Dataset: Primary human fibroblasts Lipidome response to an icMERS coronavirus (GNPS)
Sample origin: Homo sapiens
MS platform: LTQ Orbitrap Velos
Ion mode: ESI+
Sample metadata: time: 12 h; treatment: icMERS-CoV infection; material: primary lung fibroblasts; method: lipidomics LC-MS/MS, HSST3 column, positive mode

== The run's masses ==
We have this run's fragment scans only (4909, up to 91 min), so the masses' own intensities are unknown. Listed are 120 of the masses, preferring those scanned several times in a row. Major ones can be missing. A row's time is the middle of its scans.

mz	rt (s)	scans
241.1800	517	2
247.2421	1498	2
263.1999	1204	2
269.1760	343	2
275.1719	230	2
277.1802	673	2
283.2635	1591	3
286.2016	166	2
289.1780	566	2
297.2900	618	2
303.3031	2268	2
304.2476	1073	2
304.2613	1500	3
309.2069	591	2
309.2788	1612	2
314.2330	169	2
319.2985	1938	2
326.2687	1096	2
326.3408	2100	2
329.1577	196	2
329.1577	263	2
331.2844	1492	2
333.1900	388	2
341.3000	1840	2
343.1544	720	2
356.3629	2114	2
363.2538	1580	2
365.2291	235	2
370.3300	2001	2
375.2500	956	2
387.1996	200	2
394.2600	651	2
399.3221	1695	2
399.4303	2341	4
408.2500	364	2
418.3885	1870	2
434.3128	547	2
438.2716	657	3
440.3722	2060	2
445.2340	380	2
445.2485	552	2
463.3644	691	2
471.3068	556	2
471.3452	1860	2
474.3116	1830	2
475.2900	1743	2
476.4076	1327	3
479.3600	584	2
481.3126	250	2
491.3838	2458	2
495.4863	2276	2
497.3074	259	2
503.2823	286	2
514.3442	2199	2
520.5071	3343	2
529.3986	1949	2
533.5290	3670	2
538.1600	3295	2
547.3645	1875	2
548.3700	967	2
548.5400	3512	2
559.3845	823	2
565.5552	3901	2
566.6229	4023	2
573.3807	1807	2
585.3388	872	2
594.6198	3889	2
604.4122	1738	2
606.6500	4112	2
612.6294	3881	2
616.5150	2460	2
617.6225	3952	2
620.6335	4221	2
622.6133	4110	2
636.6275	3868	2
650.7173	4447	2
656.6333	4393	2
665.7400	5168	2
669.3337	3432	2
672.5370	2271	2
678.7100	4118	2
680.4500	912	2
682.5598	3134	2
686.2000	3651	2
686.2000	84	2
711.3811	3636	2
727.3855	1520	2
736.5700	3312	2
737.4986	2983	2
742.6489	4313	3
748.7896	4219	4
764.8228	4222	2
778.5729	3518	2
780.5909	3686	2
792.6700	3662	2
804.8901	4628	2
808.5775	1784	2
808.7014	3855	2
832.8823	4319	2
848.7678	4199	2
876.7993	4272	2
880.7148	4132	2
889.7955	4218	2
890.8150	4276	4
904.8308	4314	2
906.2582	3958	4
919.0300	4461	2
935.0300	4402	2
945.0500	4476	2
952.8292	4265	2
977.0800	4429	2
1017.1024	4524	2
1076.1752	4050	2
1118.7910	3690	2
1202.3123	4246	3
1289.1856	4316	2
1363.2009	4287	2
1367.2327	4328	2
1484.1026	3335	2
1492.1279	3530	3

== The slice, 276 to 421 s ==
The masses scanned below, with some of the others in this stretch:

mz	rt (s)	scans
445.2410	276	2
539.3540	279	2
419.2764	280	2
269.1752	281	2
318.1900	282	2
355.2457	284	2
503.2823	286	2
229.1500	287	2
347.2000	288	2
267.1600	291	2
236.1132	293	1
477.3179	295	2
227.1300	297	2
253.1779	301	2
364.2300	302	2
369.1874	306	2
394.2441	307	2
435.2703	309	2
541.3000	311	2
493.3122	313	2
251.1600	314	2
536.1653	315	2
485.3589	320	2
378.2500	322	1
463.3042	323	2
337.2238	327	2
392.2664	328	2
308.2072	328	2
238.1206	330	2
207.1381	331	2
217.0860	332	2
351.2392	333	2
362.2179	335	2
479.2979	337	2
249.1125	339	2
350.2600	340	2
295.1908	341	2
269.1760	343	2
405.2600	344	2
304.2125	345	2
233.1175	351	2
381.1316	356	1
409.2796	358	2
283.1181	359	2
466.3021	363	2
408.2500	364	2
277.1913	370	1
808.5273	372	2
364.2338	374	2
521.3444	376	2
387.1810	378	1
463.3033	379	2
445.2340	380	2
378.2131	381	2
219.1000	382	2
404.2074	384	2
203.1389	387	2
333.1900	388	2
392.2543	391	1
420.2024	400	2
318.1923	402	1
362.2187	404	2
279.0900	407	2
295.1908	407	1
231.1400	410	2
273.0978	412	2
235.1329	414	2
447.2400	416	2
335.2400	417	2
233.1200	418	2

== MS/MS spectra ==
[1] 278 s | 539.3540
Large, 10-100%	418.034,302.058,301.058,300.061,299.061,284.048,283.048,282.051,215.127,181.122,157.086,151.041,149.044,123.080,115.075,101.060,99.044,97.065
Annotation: Unknown.

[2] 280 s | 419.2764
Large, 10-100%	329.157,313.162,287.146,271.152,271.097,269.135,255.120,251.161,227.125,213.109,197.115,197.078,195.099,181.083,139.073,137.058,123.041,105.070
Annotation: By mass alone: 105.070 C8H9+.

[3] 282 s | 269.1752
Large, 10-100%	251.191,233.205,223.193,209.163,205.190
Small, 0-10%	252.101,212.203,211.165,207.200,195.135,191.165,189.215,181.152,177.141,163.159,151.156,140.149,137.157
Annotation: Ion formula C15H25O4+; adduct and structure open. A better scan would help confirm this. Some main peaks are unassigned, so the spectrum may be mixed.

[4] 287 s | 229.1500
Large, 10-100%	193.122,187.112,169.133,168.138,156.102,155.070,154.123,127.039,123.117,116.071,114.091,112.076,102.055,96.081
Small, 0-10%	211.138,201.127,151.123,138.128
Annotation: By mass alone: 151.123 C9H15N2+, 138.128 C9H16N+, 96.081 C6H10N+.

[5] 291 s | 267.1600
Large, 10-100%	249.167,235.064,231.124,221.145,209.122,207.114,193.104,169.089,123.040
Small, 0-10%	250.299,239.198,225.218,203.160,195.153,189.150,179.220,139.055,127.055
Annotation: Ion formula C15H23O4+; adduct and structure open. A better scan would help confirm this. Some main peaks are unassigned, so the spectrum may be mixed.

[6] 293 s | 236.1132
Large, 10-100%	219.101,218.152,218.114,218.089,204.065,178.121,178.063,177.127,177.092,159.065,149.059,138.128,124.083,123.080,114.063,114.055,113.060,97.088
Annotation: Ion formula probably C9H18NO6+. A better scan would help confirm this.

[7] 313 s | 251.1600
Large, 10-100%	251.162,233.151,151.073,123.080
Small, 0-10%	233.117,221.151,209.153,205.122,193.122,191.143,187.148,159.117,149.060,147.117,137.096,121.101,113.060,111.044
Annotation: Ion formula probably C10H23N2O5+. The call may need more than this one scan.
Peaks:
- m/z 123.080 C8H11O+
- m/z 151.073 C4H11N2O4+
- m/z 221.151 C9H21N2O4+ (CH2O lost)
- m/z 233.151 C10H21N2O4+ (H2O lost)
- m/z 251.162 precursor

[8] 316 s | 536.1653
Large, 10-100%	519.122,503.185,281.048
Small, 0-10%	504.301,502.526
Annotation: Likely siloxane background ion. A better scan would help confirm this.

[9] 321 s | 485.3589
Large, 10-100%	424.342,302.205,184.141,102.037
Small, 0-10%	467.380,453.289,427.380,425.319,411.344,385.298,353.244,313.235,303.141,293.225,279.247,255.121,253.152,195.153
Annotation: Ion formula C26H49N2O6+; adduct and structure open. A better scan would help confirm this. Some main peaks are unassigned, so the spectrum may be mixed.

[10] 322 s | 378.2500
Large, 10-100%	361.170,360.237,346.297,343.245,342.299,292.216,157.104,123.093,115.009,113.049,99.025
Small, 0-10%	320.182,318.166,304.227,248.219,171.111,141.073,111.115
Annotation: By mass alone: 123.093 C7H11N2+, 111.115 C8H15+.

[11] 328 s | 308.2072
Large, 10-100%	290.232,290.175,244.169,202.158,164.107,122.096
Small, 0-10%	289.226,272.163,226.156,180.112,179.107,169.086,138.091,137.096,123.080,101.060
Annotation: By mass alone: 122.096 C8H12N+. Candidate ion formulas, none certain: C14H30NO6+ 0.23.

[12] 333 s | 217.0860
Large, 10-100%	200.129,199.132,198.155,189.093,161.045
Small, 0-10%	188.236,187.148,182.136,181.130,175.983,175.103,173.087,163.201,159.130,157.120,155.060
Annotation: Ion formula C13H13O3+; adduct and structure open. A better scan would help confirm this.

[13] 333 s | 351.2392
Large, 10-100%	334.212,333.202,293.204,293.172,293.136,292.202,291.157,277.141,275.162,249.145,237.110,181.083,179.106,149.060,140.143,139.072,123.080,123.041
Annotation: Mass differences fit NH3 to 334.212. By mass alone: 140.143 C9H18N+.

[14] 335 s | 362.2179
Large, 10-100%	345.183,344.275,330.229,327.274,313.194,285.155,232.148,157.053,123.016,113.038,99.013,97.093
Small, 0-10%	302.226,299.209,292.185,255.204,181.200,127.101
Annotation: Ion formula probably C17H32NO7+. A better scan would help confirm this. Some main peaks are unassigned, so the spectrum may be mixed.

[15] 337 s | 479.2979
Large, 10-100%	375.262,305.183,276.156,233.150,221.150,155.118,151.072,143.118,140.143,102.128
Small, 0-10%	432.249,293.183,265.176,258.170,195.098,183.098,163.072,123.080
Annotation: Ion formula probably C27H43O7+. A better scan would help confirm this. Some main peaks are unassigned, so the spectrum may be mixed.

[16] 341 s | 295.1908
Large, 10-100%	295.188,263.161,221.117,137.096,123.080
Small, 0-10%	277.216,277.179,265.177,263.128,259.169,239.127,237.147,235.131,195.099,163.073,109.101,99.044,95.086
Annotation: Likely formula C17H26O4 ([M+H]+, ion C17H27O4+).
Peaks:
- m/z 95.086 C7H11+
- m/z 99.044 C5H7O2+
- m/z 109.101 C8H13+
- m/z 123.080 C8H11O+
- m/z 137.096 C9H13O+
- m/z 221.117 C13H17O3+ (C4H10O lost)
- m/z 235.131 C14H19O3+ (C3H8O lost)
- m/z 237.147 C14H21O3+ (C3H6O lost)
- m/z 239.127 C13H19O4+ (C4H8 lost)
- m/z 259.169 C17H23O2+ (2 H2O lost)
- m/z 277.179 C17H25O3+ (H2O lost)
- m/z 295.188 precursor

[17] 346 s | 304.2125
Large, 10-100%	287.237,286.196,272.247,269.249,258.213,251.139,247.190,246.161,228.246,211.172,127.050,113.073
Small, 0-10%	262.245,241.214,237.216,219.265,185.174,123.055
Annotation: Not annotated.

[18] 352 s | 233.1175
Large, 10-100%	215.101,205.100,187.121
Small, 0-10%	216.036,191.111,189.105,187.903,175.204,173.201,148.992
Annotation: Ion formula C14H17O3+; adduct and structure open. A better scan would help confirm this. Some main peaks are unassigned, so the spectrum may be mixed.

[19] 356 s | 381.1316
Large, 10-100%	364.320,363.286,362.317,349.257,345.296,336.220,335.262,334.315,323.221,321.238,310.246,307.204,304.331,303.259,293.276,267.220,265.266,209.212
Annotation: Ion formula probably C20H22NaO6+. A better scan would help confirm this.

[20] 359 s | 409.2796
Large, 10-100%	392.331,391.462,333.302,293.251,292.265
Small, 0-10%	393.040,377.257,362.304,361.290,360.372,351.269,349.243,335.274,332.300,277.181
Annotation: Ion formula probably C21H37N4O4+. This ion alone may not settle the call. Some main peaks are unassigned, so the spectrum may be mixed.

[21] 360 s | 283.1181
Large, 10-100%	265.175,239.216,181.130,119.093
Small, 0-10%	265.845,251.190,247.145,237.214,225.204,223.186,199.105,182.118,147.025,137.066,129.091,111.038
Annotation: Ion formula probably C14H19O6+. A better scan would help confirm this. Some main peaks are unassigned, so the spectrum may be mixed.

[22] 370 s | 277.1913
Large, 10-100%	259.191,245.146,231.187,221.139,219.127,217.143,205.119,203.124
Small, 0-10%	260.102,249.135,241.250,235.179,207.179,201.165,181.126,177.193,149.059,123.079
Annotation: Ion formula probably C16H25N2O2+. A better scan would help confirm this. Some main peaks are unassigned, so the spectrum may be mixed.

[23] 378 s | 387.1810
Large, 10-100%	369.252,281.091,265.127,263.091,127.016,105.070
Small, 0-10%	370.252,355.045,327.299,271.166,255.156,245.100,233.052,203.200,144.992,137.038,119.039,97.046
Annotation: Likely formula C22H26O6 ([M+H]+, ion C22H27O6+). A better scan would help confirm this.
Peaks:
- m/z 105.070 C8H9+
- m/z 245.100 C11H17O6+
- m/z 263.091 C14H15O5+
Ranked candidates for C22H26O6 [M+H]+:
- Cc1ccc(C2OC3COC(c4ccc(C)cc4)OC3C(C(O)CO)O2)cc1 (0.33)
- other (0.67)

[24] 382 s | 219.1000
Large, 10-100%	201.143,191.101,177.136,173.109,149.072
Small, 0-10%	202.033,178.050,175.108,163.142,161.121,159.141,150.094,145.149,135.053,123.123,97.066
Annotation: Ion formula C13H15O3+; adduct and structure open. A better scan would help confirm this. Some main peaks are unassigned, so the spectrum may be mixed.

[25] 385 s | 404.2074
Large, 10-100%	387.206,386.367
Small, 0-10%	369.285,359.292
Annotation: Ion formula C22H30NO6+; adduct and structure open. A better scan would help confirm this.

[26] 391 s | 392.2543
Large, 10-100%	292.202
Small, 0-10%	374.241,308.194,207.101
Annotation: Likely formula C21H33N3O4 ([M+H]+, ion C21H34N3O4+).
Peaks:
- m/z 292.202 C16H26N3O2+
- m/z 374.241 C21H32N3O3+ (H2O lost)

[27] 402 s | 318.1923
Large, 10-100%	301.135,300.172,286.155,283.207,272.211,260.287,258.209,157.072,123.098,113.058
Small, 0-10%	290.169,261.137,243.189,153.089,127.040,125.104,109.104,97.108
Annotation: Ion formula probably C15H28NO6+. A better scan would help confirm this.

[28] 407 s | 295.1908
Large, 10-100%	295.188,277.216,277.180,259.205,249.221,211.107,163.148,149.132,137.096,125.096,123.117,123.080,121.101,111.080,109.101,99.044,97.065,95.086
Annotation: Ion formula C17H27O4+; adduct and structure open.
Peaks:
- m/z 95.086 C7H11+
- m/z 97.065 C6H9O+
- m/z 99.044 C5H7O2+
- m/z 109.101 C8H13+
- m/z 111.080 C7H11O+
- m/z 121.101 C9H13+
- m/z 123.080 C8H11O+
- m/z 123.117 C9H15+
- m/z 125.096 C8H13O+
- m/z 137.096 C9H13O+
- m/z 149.132 C11H17+
- m/z 163.148 C12H19+
- m/z 277.180 C17H25O3+ (H2O lost)
- m/z 295.188 precursor

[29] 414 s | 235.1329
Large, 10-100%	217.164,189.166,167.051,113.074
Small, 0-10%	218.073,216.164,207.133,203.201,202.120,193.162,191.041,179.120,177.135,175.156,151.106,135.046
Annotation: Ion formula C14H19O3+; adduct and structure open. A better scan would help confirm this. Some main peaks are unassigned, so the spectrum may be mixed.

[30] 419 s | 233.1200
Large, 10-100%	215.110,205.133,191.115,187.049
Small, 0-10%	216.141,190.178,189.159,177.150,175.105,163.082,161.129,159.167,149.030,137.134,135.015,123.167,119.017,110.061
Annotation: Mass differences fit H2O to 215.110. Candidate ion formulas, none certain: C11H21O3S+ 0.10.

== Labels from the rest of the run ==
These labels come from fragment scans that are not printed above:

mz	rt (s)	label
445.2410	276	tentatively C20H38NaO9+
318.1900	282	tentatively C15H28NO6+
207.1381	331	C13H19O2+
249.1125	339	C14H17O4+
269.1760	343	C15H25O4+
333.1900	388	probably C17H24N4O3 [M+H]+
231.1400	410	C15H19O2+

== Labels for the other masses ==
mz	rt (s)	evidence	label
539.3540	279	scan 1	unknown
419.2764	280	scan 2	unknown
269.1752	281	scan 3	probably C15H25O4+ (the spectrum may be mixed)
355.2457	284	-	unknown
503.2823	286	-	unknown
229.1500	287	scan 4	unknown
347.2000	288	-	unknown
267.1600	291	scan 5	probably C15H23O4+ (the spectrum may be mixed)
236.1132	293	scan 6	tentatively C9H18NO6+
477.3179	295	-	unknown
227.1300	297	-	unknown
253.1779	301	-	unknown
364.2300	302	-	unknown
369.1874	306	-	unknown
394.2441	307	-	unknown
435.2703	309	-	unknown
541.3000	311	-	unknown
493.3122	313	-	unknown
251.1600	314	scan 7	tentatively C10H23N2O5+
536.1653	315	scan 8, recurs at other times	probably a siloxane background ion (perhaps background, or a peak's tail)
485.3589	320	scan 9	probably C26H49N2O6+ (the spectrum may be mixed)
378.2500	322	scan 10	unknown
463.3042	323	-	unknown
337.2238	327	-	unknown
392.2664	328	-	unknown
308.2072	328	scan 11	unknown
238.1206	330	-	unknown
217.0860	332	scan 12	probably C13H13O3+
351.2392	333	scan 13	unknown
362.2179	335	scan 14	tentatively C17H32NO7+ (the spectrum may be mixed)
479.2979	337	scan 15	tentatively C27H43O7+ (the spectrum may be mixed)
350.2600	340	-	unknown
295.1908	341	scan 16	probably C17H26O4 [M+H]+
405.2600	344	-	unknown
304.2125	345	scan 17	unknown
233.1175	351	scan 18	probably C14H17O3+ (the spectrum may be mixed)
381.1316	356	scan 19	tentatively C20H22NaO6+
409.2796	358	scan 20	tentatively C21H37N4O4+ (the spectrum may be mixed)
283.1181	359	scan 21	tentatively C14H19O6+ (the spectrum may be mixed)
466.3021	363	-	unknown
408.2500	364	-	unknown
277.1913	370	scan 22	tentatively C16H25N2O2+ (the spectrum may be mixed)
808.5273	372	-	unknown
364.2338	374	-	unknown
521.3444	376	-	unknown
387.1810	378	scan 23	probably C22H26O6 [M+H]+
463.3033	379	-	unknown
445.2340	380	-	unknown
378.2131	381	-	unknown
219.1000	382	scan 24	probably C13H15O3+ (the spectrum may be mixed)
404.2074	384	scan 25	probably C22H30NO6+
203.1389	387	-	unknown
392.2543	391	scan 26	probably C21H33N3O4 [M+H]+
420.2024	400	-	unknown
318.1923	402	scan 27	tentatively C15H28NO6+
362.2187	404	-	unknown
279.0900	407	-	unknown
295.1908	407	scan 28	C17H27O4+
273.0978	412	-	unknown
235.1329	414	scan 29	probably C14H19O3+ (the spectrum may be mixed)
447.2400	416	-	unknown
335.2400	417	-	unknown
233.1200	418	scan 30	unknown